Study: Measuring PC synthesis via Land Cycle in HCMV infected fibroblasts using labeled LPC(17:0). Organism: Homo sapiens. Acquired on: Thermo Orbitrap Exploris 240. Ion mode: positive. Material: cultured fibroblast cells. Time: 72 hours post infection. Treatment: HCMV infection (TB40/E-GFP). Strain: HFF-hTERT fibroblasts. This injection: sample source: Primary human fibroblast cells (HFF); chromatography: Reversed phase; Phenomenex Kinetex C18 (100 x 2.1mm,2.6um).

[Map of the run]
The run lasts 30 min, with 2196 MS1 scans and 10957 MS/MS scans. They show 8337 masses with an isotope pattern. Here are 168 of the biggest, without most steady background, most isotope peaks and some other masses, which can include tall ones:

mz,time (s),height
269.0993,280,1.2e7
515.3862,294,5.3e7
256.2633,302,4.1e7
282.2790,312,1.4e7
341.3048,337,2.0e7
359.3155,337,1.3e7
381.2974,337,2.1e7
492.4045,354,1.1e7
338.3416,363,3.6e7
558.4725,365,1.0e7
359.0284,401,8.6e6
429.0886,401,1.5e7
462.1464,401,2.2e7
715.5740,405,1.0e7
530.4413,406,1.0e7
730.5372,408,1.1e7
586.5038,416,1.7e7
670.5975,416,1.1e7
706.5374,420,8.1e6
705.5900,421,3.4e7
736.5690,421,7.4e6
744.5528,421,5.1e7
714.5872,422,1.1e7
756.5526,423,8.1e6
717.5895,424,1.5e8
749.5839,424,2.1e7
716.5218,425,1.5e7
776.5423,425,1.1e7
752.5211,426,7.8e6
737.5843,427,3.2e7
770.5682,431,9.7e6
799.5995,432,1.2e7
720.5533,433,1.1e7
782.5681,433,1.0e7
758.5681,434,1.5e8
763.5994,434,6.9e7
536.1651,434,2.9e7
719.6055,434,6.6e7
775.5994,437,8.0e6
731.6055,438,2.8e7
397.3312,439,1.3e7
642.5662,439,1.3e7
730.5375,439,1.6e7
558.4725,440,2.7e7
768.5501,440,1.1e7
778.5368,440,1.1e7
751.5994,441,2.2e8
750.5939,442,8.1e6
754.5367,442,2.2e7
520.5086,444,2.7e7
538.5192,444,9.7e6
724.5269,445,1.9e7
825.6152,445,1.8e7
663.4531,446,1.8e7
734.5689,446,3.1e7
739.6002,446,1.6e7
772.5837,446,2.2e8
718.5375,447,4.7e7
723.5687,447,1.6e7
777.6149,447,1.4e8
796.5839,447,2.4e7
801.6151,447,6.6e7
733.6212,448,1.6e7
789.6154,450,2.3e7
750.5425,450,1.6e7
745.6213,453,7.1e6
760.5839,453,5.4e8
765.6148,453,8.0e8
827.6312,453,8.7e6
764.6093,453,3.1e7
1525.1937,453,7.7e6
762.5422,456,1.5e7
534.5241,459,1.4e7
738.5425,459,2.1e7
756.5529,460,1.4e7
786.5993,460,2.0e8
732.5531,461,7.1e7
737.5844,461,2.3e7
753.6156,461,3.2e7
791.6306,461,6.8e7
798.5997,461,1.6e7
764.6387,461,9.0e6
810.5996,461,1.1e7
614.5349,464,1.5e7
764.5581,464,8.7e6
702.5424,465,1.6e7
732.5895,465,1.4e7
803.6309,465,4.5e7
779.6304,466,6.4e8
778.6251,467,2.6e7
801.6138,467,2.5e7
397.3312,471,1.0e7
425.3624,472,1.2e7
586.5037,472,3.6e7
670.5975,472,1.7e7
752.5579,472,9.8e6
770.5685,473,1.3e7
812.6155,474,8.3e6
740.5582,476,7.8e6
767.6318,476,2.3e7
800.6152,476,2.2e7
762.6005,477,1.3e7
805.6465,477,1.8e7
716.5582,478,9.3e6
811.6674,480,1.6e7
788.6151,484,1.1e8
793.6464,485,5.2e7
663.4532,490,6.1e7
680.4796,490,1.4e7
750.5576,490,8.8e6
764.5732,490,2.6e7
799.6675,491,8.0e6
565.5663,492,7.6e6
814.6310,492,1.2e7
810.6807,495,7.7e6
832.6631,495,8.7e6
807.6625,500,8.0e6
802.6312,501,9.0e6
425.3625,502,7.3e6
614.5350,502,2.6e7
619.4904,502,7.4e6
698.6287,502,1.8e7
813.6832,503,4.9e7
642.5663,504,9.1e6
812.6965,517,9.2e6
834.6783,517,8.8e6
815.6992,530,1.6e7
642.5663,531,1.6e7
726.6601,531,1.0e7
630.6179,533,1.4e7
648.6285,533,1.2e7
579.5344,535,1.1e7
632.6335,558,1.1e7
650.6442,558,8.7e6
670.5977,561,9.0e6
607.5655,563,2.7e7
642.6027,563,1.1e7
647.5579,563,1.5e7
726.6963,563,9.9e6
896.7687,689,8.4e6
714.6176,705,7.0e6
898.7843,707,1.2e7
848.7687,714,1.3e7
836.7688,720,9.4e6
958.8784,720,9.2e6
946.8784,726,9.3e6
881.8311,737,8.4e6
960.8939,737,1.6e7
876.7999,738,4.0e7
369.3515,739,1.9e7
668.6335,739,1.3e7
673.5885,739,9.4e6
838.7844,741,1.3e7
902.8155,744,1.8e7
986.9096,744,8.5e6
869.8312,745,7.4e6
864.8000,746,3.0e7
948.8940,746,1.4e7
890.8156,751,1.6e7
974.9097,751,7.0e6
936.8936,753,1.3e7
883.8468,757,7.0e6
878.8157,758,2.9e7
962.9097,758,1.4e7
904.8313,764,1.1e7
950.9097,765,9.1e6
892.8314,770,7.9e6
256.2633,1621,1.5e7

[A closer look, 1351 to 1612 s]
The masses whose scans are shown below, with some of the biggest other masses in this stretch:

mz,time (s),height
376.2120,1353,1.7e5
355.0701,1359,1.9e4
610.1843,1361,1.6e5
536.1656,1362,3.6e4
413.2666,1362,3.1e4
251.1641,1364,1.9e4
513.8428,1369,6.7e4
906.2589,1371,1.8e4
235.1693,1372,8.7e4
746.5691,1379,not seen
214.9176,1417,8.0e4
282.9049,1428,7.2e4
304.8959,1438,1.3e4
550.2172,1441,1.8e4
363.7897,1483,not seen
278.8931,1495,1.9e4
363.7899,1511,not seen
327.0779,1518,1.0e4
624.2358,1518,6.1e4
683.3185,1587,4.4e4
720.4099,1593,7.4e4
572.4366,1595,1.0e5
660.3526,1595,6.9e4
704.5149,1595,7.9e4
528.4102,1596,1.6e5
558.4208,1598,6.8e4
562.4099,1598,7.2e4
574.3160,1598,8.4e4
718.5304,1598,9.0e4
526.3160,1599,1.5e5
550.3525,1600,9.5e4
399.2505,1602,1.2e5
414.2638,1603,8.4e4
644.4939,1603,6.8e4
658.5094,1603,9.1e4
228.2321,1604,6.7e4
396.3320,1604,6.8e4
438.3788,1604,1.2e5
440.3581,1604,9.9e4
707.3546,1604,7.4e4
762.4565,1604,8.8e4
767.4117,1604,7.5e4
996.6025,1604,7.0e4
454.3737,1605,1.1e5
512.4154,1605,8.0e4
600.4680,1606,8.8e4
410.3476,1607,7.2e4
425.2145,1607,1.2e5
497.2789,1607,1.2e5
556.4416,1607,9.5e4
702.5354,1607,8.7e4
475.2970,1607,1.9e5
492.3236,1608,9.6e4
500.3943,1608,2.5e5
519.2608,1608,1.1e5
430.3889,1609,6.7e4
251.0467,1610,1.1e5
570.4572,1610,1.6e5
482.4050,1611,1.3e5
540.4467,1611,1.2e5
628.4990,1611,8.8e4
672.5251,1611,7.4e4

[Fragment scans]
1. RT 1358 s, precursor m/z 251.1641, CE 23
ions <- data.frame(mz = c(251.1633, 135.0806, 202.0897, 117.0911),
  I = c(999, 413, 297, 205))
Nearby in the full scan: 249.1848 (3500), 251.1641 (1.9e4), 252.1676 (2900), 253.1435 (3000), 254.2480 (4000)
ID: Ion formula probably C15H23O3+.
Peak formulas, by exact mass:
  117.0911 C6H13O2+
  135.0806 C9H11O+
  251.1633 precursor

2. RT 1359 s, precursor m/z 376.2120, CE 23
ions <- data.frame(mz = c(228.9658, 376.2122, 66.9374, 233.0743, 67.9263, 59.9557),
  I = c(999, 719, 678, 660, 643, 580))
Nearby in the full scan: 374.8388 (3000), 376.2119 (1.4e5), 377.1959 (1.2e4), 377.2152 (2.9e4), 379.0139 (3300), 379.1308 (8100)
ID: Ion formula probably C21H30NO5+. This ion alone may not settle the call. Some main peaks are unassigned, so the spectrum may be mixed.

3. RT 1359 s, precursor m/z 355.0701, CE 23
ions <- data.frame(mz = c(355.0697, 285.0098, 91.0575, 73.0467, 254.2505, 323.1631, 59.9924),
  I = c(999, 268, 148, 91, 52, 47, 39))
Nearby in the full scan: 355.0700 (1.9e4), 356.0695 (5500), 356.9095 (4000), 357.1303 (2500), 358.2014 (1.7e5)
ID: Reads as siloxane background ion.

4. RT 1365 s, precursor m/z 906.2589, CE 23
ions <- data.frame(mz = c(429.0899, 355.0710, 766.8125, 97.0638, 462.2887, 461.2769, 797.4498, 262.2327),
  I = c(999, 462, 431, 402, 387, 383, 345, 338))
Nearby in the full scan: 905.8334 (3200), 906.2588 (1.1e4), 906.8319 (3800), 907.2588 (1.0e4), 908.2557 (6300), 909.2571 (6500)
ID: Reads as siloxane background ion. A better scan would help confirm this.

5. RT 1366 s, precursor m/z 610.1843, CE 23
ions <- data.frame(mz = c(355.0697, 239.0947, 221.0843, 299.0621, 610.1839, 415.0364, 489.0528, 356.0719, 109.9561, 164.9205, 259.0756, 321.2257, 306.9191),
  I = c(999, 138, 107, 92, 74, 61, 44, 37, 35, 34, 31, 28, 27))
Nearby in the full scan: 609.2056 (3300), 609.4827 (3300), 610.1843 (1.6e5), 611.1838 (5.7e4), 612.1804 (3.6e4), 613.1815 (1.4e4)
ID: Reads as siloxane background ion.

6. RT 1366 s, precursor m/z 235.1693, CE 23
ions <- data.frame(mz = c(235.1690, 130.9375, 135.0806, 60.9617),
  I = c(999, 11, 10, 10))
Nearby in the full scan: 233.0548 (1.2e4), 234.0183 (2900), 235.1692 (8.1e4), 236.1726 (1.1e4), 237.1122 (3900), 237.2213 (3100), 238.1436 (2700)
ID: Ion formula probably C15H23O2+. A better scan would help confirm this.

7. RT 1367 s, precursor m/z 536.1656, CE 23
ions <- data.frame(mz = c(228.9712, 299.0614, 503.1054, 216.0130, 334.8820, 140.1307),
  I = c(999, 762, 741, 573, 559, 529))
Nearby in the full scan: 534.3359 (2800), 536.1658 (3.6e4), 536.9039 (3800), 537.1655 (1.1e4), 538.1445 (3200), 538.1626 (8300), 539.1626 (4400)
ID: Reads as siloxane background ion. A better scan would help confirm this.

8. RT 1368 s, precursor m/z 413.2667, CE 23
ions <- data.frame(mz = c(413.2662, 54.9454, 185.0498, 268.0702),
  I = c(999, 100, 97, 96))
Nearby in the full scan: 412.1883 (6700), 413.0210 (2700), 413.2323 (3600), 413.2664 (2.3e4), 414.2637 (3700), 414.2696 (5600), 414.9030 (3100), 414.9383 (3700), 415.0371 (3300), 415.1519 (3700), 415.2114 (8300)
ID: Ion formula probably C24H38NaO4+. A better scan would help confirm this.

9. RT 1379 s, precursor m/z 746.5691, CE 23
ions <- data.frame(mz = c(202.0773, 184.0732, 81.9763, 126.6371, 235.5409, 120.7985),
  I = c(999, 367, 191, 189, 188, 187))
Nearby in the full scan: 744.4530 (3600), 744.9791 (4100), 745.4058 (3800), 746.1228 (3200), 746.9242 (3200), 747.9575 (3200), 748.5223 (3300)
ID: C41H81NO8P+; most likely C41H80NO8P as [M+H]+. No structure assigned. Likely class: Glycerophospholipids.
Peak formulas, by exact mass:
  184.0732 C5H15NO4P+

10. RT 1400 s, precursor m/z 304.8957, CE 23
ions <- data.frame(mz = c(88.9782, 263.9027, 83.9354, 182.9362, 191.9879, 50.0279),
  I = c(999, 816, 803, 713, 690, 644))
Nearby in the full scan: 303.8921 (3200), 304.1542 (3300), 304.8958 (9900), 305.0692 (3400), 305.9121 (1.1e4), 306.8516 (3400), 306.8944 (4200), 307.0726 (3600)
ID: Reads as inorganic or metal-containing ion.

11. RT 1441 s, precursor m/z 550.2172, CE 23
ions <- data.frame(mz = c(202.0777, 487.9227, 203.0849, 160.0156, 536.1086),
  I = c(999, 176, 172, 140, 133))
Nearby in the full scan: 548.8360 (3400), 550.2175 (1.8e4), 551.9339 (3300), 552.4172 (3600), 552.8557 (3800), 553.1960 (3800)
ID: Ranked ion formulas (unconfirmed): C25H38NNaO9P+, score 0.16; C20H42NO12P2+, score 0.13. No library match.

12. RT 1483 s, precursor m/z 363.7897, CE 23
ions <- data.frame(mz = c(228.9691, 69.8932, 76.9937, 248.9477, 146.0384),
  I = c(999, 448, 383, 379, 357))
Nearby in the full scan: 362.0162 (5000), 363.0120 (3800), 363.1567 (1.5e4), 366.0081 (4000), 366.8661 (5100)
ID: Reads as inorganic or metal-containing ion.

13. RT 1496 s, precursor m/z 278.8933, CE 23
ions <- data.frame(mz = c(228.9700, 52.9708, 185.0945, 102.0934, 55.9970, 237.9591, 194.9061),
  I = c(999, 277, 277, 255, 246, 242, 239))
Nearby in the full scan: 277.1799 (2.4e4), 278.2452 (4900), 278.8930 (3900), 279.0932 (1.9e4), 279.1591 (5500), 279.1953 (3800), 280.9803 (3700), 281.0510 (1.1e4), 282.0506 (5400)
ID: Reads as inorganic or metal-containing ion. The spectrum may be mixed.

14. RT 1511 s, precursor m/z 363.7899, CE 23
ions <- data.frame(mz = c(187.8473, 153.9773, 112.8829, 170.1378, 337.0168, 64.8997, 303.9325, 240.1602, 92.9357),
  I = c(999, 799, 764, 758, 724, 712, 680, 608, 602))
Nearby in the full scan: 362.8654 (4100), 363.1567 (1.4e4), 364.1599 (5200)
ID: Reads as inorganic or metal-containing ion.

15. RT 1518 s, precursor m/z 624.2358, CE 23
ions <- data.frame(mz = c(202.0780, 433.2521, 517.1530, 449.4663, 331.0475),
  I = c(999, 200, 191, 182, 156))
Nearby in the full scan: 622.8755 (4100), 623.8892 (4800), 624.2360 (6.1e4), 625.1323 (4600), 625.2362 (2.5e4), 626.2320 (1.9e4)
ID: No confident formula. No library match.

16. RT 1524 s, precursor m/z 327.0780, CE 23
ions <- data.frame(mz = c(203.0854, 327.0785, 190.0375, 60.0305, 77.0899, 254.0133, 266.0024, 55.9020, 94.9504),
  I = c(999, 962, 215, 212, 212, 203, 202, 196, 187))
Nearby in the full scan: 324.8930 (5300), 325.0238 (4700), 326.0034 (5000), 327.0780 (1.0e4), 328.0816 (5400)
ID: No confident formula. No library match.

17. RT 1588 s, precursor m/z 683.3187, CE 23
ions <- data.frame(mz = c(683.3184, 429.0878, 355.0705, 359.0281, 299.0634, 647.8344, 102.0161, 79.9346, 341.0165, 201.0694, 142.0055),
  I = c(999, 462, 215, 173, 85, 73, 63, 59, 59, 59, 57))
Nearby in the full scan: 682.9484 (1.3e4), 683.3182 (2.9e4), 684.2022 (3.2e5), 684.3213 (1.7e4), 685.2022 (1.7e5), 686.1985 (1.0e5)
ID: Reads as siloxane background ion.

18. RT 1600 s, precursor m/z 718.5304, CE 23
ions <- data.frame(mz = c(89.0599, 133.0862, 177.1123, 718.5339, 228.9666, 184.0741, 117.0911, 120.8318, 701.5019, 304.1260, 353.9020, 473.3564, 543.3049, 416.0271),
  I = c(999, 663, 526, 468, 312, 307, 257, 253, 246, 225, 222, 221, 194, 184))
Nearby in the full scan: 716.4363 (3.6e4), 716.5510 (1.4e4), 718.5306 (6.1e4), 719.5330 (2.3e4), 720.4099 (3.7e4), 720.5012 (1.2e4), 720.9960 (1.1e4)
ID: No confident formula. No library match.

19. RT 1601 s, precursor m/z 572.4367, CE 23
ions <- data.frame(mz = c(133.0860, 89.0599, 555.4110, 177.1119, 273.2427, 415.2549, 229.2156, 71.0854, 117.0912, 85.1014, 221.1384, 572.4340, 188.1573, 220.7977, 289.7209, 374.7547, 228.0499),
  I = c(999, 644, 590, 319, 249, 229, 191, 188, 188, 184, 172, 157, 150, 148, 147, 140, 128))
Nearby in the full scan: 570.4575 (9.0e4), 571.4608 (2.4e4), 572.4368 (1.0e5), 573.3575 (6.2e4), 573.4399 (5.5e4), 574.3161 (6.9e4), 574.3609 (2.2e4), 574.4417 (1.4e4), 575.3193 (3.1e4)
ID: [M+NH4]+ of C28H58O10; a weak lead is CCCCCCCCCCOCCOCCOCCOCCOCCOCCOCCOCCOCCO or something close to it.
Peak formulas, by exact mass:
  71.0854 C5H11+
  85.1014 C6H13+
  89.0599 C4H9O2+
  117.0912 C6H13O2+
  133.0860 C6H13O3+
  177.1119 C8H17O4+
  221.1384 C10H21O5+
  229.2156 C14H29O2+
  273.2427 C16H33O3+
  415.2549 C18H39O10+
  555.4110 C28H59O10+ (loss of NH3)
  572.4340 precursor

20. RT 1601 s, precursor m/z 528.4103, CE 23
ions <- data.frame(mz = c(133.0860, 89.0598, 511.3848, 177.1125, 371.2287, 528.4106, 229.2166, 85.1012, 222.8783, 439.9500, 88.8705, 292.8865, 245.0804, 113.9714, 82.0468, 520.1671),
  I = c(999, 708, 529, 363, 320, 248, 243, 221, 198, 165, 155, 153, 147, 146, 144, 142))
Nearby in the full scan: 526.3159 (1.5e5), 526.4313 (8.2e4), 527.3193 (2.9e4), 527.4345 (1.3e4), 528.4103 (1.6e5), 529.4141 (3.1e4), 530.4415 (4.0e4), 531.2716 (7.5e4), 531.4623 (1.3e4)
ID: [M+NH4]+ of C26H54O9; a weak lead is CCCCCCCCCCOCCOCCOCCOCCOCCOCCOCCOCCO or something close to it.
Peak formulas, by exact mass:
  85.1012 C6H13+
  89.0598 C4H9O2+
  133.0860 C6H13O3+
  177.1125 C8H17O4+
  229.2166 C14H29O2+
  511.3848 C26H55O9+ (loss of NH3)
  528.4106 precursor
Ranked candidates for C26H54O9 [M+NH4]+:
  CCCCCCCCCCOCCOCCOCCOCCOCCOCCOCCOCCO 0.34
  CC(C)CCCCCCCOCCOCCOCCOCCOCCOCCOCCOCCO 0.04
  something else 0.62

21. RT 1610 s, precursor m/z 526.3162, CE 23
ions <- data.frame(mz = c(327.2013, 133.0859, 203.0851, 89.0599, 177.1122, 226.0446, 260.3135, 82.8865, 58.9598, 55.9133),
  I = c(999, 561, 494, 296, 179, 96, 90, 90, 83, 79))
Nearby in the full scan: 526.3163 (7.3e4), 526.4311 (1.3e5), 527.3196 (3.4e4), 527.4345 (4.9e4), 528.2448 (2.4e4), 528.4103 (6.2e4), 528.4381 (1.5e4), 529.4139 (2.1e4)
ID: No confident formula. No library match. The spectrum may be mixed.

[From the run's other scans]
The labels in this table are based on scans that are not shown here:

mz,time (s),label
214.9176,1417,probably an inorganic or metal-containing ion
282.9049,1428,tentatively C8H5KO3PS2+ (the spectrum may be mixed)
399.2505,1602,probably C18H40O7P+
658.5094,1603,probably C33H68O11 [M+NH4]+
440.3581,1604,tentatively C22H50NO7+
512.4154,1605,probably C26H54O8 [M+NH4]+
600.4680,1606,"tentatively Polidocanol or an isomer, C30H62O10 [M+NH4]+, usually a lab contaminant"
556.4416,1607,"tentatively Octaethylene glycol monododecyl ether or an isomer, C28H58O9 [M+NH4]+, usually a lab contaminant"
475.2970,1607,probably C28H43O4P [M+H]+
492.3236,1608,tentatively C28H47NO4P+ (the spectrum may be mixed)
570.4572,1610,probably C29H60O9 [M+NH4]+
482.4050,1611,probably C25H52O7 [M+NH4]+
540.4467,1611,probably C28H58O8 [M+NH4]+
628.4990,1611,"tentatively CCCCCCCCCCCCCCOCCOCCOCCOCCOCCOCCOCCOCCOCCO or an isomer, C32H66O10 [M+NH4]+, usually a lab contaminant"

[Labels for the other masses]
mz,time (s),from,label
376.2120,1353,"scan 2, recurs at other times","tentatively C21H30NO5+ (the spectrum may be mixed) (perhaps background, or a peak's tail)"
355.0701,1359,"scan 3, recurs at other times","probably a siloxane background ion (perhaps background, or a peak's tail)"
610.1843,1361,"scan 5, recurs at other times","probably a siloxane background ion (perhaps background, or a peak's tail)"
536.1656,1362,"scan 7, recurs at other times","probably a siloxane background ion (perhaps background, or a peak's tail)"
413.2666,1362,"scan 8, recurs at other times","tentatively C24H38NaO4+ (perhaps background, or a peak's tail)"
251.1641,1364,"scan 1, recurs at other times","tentatively C15H23O3+ (perhaps background, or a peak's tail)"
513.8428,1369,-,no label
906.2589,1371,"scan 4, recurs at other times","probably a siloxane background ion (perhaps background, or a peak's tail)"
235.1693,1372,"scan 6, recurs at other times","tentatively C15H23O2+ (perhaps background, or a peak's tail)"
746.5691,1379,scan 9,"probably C41H80NO8P [M+H]+ (not in the survey scan, so doubtful)"
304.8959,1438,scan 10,probably an inorganic or metal-containing ion
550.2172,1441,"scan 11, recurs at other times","no label (perhaps background, or a peak's tail)"
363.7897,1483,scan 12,"probably an inorganic or metal-containing ion (not in the survey scan, so doubtful)"
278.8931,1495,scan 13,probably an inorganic or metal-containing ion
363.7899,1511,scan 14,"probably an inorganic or metal-containing ion (not in the survey scan, so doubtful)"
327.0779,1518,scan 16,no label
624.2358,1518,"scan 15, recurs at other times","no label (perhaps background, or a peak's tail)"
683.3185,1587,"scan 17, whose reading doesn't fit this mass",no label
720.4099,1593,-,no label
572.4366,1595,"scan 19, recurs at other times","tentatively CCCCCCCCCCOCCOCCOCCOCCOCCOCCOCCOCCOCCO or an isomer, C28H58O10 [M+NH4]+, usually a lab contaminant (perhaps background, or a peak's tail)"
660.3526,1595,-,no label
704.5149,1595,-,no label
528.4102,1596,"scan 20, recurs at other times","tentatively CCCCCCCCCCOCCOCCOCCOCCOCCOCCOCCOCCO or an isomer, C26H54O9 [M+NH4]+, usually a lab contaminant (perhaps background, or a peak's tail)"
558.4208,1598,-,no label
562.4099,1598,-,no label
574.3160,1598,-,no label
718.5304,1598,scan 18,no label
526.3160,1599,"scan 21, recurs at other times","no label (perhaps background, or a peak's tail)"
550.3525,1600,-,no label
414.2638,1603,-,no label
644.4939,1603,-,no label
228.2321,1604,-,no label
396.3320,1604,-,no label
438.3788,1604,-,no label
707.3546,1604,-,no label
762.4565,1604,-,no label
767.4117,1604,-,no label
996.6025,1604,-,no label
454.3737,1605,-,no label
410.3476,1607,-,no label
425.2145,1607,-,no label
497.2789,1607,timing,probably [M+Na]+ of the molecule that gives 475.2970 (C28H43O4P)
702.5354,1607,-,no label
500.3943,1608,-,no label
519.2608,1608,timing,probably [M+2Na-H]+ of the molecule that gives 475.2970 (C28H43O4P)
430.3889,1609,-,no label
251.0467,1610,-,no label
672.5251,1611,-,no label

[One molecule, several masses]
- At 1607 s, 3 masses probably come from one molecule, C28H43O4P: 475.2970 [M+H]+, 497.2789 [M+Na]+ and 519.2608 [M+2Na-H]+.